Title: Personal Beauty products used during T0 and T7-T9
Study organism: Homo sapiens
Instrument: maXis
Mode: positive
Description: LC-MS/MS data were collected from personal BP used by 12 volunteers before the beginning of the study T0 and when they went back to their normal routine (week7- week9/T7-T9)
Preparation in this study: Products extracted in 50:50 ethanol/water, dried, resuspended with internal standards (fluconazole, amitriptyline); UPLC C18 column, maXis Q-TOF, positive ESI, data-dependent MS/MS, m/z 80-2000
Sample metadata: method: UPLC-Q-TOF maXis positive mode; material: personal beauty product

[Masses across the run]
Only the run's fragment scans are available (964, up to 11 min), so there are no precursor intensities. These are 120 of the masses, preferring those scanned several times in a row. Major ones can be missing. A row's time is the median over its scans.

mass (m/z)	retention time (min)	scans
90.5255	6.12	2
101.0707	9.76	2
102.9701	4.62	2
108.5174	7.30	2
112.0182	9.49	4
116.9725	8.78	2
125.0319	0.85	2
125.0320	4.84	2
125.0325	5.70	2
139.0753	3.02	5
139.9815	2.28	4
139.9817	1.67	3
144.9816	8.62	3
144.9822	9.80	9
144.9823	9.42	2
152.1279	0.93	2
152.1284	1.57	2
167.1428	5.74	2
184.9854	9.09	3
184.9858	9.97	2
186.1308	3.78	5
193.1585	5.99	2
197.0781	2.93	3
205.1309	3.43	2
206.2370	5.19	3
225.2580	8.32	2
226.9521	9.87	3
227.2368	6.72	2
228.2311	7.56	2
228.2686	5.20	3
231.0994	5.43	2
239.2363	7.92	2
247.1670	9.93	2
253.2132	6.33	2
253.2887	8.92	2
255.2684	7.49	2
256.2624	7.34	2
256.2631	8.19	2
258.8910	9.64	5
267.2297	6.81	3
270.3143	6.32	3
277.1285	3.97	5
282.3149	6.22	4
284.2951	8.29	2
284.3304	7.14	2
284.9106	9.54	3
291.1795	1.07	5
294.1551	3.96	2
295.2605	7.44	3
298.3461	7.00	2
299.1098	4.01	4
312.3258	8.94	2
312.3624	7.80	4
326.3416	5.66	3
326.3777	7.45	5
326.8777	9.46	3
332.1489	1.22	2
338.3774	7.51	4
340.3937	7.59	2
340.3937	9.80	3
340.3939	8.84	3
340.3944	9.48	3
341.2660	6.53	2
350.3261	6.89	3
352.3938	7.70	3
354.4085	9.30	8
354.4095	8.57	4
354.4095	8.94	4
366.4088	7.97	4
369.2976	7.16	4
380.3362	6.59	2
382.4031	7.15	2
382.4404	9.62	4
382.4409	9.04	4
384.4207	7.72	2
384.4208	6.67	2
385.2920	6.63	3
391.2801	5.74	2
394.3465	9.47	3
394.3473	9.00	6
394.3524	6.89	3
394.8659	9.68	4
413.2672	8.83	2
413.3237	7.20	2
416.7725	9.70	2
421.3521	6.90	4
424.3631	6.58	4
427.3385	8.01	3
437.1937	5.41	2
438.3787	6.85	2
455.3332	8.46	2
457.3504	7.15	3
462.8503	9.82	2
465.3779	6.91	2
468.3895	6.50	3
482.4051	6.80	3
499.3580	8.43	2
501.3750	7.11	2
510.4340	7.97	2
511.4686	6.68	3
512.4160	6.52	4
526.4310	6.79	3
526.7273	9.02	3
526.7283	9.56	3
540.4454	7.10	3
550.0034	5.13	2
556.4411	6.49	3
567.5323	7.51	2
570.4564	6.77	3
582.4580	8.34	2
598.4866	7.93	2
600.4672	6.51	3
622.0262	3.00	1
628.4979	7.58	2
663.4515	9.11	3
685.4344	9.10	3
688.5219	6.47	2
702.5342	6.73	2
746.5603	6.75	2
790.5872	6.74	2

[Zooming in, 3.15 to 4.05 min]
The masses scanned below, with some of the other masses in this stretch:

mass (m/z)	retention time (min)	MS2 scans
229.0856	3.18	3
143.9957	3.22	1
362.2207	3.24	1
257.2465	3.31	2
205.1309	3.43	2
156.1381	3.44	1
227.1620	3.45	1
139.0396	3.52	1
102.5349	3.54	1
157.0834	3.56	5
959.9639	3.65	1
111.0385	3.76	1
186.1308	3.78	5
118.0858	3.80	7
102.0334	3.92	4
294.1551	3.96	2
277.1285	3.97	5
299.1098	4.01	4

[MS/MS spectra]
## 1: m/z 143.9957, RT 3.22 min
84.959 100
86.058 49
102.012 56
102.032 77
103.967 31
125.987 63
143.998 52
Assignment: Likely inorganic or metal-containing ion. A better scan would help confirm this. (p = 0.60)

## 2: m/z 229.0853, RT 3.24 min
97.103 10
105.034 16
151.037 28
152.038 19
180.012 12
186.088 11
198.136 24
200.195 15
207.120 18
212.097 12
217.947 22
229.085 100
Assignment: Best ion formula, uncertain: C14H13O3+. Some main peaks are unassigned, so the spectrum may be mixed.

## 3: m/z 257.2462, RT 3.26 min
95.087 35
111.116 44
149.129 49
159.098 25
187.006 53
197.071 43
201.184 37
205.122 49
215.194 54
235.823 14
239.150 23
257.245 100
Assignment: Best ion formula, uncertain: C16H33O2+. Possibly formed in the source. Some main peaks are unassigned, so the spectrum may be mixed.

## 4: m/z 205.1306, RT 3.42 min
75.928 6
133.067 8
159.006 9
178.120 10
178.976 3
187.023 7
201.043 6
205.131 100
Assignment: Best ion formula, uncertain: C10H18N2NaO+. A better scan would help confirm this.

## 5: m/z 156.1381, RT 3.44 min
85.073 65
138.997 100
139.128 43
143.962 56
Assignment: Best ion formula, uncertain: C9H18NO+. Some main peaks are unassigned, so the spectrum may be mixed.

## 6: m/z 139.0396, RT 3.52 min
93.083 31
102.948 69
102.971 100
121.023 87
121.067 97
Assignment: Best ion formula, uncertain: C7H7O3+. A better scan would help confirm this. Some main peaks are unassigned, so the spectrum may be mixed.

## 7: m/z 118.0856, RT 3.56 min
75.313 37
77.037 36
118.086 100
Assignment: Best ion formula, uncertain: C5H12NO2+. A better scan would help confirm this.

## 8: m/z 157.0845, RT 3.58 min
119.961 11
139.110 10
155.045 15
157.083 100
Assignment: Best ion formula, uncertain: C6H14NaO3+. This ion alone may not settle the call.

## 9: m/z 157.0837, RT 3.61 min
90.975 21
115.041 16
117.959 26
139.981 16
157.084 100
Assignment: Best ion formula, uncertain: C6H14NaO3+. This ion alone may not settle the call.

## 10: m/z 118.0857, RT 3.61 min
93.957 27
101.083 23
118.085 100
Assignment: Best ion formula, uncertain: C5H12NO2+. A better scan would help confirm this.

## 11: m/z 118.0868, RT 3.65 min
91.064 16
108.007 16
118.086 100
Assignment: Best ion formula, uncertain: C5H12NO2+. A better scan would help confirm this.

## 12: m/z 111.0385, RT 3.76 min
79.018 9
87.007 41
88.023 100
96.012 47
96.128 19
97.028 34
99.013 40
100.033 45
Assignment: Unassigned.

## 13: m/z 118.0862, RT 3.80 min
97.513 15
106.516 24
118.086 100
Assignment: Best ion formula, uncertain: C5H12NO2+. A better scan would help confirm this.

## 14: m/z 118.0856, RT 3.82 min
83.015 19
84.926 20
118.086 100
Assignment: Best ion formula, uncertain: C5H12NO2+. A better scan would help confirm this.

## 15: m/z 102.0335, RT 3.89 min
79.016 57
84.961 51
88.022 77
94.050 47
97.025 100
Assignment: Best ion formula, uncertain: C7H4N+. This ion alone may not settle the call. Some main peaks are unassigned, so the spectrum may be mixed.

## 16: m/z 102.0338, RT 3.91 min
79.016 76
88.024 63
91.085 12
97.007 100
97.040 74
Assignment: Best ion formula, uncertain: C7H4N+. This ion alone may not settle the call. Some main peaks are unassigned, so the spectrum may be mixed.

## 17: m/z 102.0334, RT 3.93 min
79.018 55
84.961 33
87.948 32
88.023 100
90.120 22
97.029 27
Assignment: Best ion formula, uncertain: C7H4N+. This ion alone may not settle the call. Some main peaks are unassigned, so the spectrum may be mixed.

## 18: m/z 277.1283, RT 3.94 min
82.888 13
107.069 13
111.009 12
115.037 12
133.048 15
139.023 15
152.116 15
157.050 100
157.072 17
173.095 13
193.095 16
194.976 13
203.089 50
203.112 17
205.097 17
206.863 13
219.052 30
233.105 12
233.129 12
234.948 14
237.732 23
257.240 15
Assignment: [M+H]+ of C12H20O7, probably Triethyl citrate, CCOC(=O)CC(O)(CC(=O)OCC)C(=O)OCC. Some main peaks are unassigned, so the spectrum may be mixed.

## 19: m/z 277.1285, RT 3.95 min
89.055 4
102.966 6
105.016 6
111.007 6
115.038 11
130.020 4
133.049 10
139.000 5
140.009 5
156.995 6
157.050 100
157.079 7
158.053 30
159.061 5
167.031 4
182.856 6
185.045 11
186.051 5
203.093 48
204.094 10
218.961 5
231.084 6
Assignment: [M+H]+ of C12H20O7; best candidate, uncertain: Triethyl citrate, CCOC(=O)CC(O)(CC(=O)OCC)C(=O)OCC. A better scan would help confirm this. (p = 0.58).
Peak formulas, by exact mass:
111.007 C5H3O3+
115.038 C5H7O3+
133.049 C5H9O4+
157.050 C7H9O4+
203.093 C9H15O5+ (C3H6O2 lost)
Candidates for C12H20O7 [M+H]+, with the chance of each:
Triethyl citrate, CCOC(=O)CC(O)(CC(=O)OCC)C(=O)OCC: 58%
not listed: 42%

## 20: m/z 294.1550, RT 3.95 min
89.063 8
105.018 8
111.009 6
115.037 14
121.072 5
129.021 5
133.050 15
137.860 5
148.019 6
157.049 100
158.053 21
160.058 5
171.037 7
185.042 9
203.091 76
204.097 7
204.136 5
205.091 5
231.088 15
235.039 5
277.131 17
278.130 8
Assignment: Elutes with scan 18, and the two masses fit one molecule, C12H20O7, as [M+H]+ there and [M+NH4]+ here. [M+NH4]+ of C12H20O7; a weak lead is Triethyl citrate, CCOC(=O)CC(O)(CC(=O)OCC)C(=O)OCC or something close to it. (p = 0.62).
Peak formulas, by exact mass:
105.018 C3H5O4+
111.009 C5H3O3+
133.050 C5H9O4+
157.049 C7H9O4+
203.091 C9H15O5+ (C3H9NO2 lost)
231.088 C10H15O6+
Candidates for C12H20O7 [M+NH4]+, with the chance of each:
Triethyl citrate, CCOC(=O)CC(O)(CC(=O)OCC)C(=O)OCC: 26%
CCOC(=O)C1OC(C)(OCC)OC1C(=O)OCC: 12%
CCOC(=O)C(O)C1CCC(C(O)C(=O)OCC)O1: 8%
triethyl 1-hydroxypropane-1,2,3-tricarboxylate, CCOC(=O)CC(C(=O)OCC)C(O)C(=O)OCC: 7%
diethyl 3-hydroxy-3-(2-methoxyacetyl)pentanedioate, CCOC(=O)CC(O)(CC(=O)OCC)C(=O)COC: 5%
not listed: 42%

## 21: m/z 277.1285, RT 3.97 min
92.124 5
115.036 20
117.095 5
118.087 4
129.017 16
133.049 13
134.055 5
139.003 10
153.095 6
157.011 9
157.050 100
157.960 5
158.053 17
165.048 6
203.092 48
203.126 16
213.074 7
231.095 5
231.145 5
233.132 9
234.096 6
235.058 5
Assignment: [M+H]+ of C12H20O7; best candidate, uncertain: Triethyl citrate, CCOC(=O)CC(O)(CC(=O)OCC)C(=O)OCC. (p = 0.62). Class: Carboxylic acids and derivatives.
Peak formulas, by exact mass:
129.017 C5H5O4+
133.049 C5H9O4+
157.050 C7H9O4+
203.092 C9H15O5+ (C3H6O2 lost)
213.074 C10H13O5+
Candidates for C12H20O7 [M+H]+, with the chance of each:
Triethyl citrate, CCOC(=O)CC(O)(CC(=O)OCC)C(=O)OCC: 62%
not listed: 38%

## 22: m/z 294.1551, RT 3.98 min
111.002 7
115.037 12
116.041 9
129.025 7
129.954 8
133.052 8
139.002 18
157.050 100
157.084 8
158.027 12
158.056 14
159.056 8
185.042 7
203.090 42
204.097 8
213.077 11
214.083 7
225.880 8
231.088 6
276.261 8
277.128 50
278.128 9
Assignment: Appears at about the same time as scan 18, and the two masses fit one molecule, C12H20O7, as [M+H]+ there and [M+NH4]+ here. [M+NH4]+ of C12H20O7; a weak lead is Triethyl citrate, CCOC(=O)CC(O)(CC(=O)OCC)C(=O)OCC or something close to it. This ion alone may not settle the call. (p = 0.50).
Peak formulas, by exact mass:
157.050 C7H9O4+
203.090 C9H15O5+ (C3H9NO2 lost)
213.077 C10H13O5+
231.088 C10H15O6+
277.128 C12H21O7+ (NH3 lost)

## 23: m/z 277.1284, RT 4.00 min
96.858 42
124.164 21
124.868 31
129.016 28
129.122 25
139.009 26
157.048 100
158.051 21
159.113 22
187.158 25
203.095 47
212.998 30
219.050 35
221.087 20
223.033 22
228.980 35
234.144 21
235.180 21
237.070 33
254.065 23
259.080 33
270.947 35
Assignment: [M+H]+ of C12H20O7; best candidate, uncertain: Triethyl citrate, CCOC(=O)CC(O)(CC(=O)OCC)C(=O)OCC. Some main peaks are unassigned, so the spectrum may be mixed.

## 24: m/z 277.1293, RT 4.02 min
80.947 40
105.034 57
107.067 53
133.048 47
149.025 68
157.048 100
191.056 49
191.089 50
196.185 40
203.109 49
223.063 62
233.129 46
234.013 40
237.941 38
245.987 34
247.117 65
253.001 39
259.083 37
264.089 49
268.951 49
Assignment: [M+H]+ of C12H20O7: Triethyl citrate, CCOC(=O)CC(O)(CC(=O)OCC)C(=O)OCC, or an isomer much like it. Some main peaks are unassigned, so the spectrum may be mixed.

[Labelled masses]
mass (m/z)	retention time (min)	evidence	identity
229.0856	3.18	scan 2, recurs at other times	tentatively C14H13O3+ (the spectrum may be mixed) (perhaps background, or a peak's tail)
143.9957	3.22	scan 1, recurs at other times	probably an inorganic or metal-containing ion (perhaps background, or a peak's tail)
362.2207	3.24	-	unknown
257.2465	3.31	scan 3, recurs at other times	tentatively C16H33O2+ (the spectrum may be mixed) (perhaps background, or a peak's tail)
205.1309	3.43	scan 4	tentatively C10H18N2NaO+
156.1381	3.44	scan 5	tentatively C9H18NO+ (the spectrum may be mixed)
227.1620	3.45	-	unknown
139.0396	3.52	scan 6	tentatively C7H7O3+ (the spectrum may be mixed)
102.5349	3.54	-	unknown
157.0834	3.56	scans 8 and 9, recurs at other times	tentatively C6H14NaO3+ (perhaps background, or a peak's tail)
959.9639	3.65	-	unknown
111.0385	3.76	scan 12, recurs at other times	unknown (perhaps background, or a peak's tail)
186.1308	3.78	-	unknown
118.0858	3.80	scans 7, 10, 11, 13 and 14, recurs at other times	tentatively C5H12NO2+ (perhaps background, or a peak's tail)
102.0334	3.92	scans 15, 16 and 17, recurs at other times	tentatively C7H4N+ (the spectrum may be mixed) (perhaps background, or a peak's tail)
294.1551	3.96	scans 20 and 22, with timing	probably [M+NH4]+ of the molecule that gives 277.1285 (likely Triethyl citrate), usually a lab contaminant
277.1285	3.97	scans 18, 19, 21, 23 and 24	likely Triethyl citrate, C12H20O7 [M+H]+ (the spectrum may be mixed), usually a lab contaminant
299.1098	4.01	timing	probably [M+Na]+ of the molecule that gives 277.1285 (likely Triethyl citrate), usually a lab contaminant

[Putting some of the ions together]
- At 3.97 min, 3 masses probably come from one molecule, likely Triethyl citrate (C12H20O7), usually a lab contaminant: 277.1285 [M+H]+, 299.1098 [M+Na]+ and 294.1551 [M+NH4]+.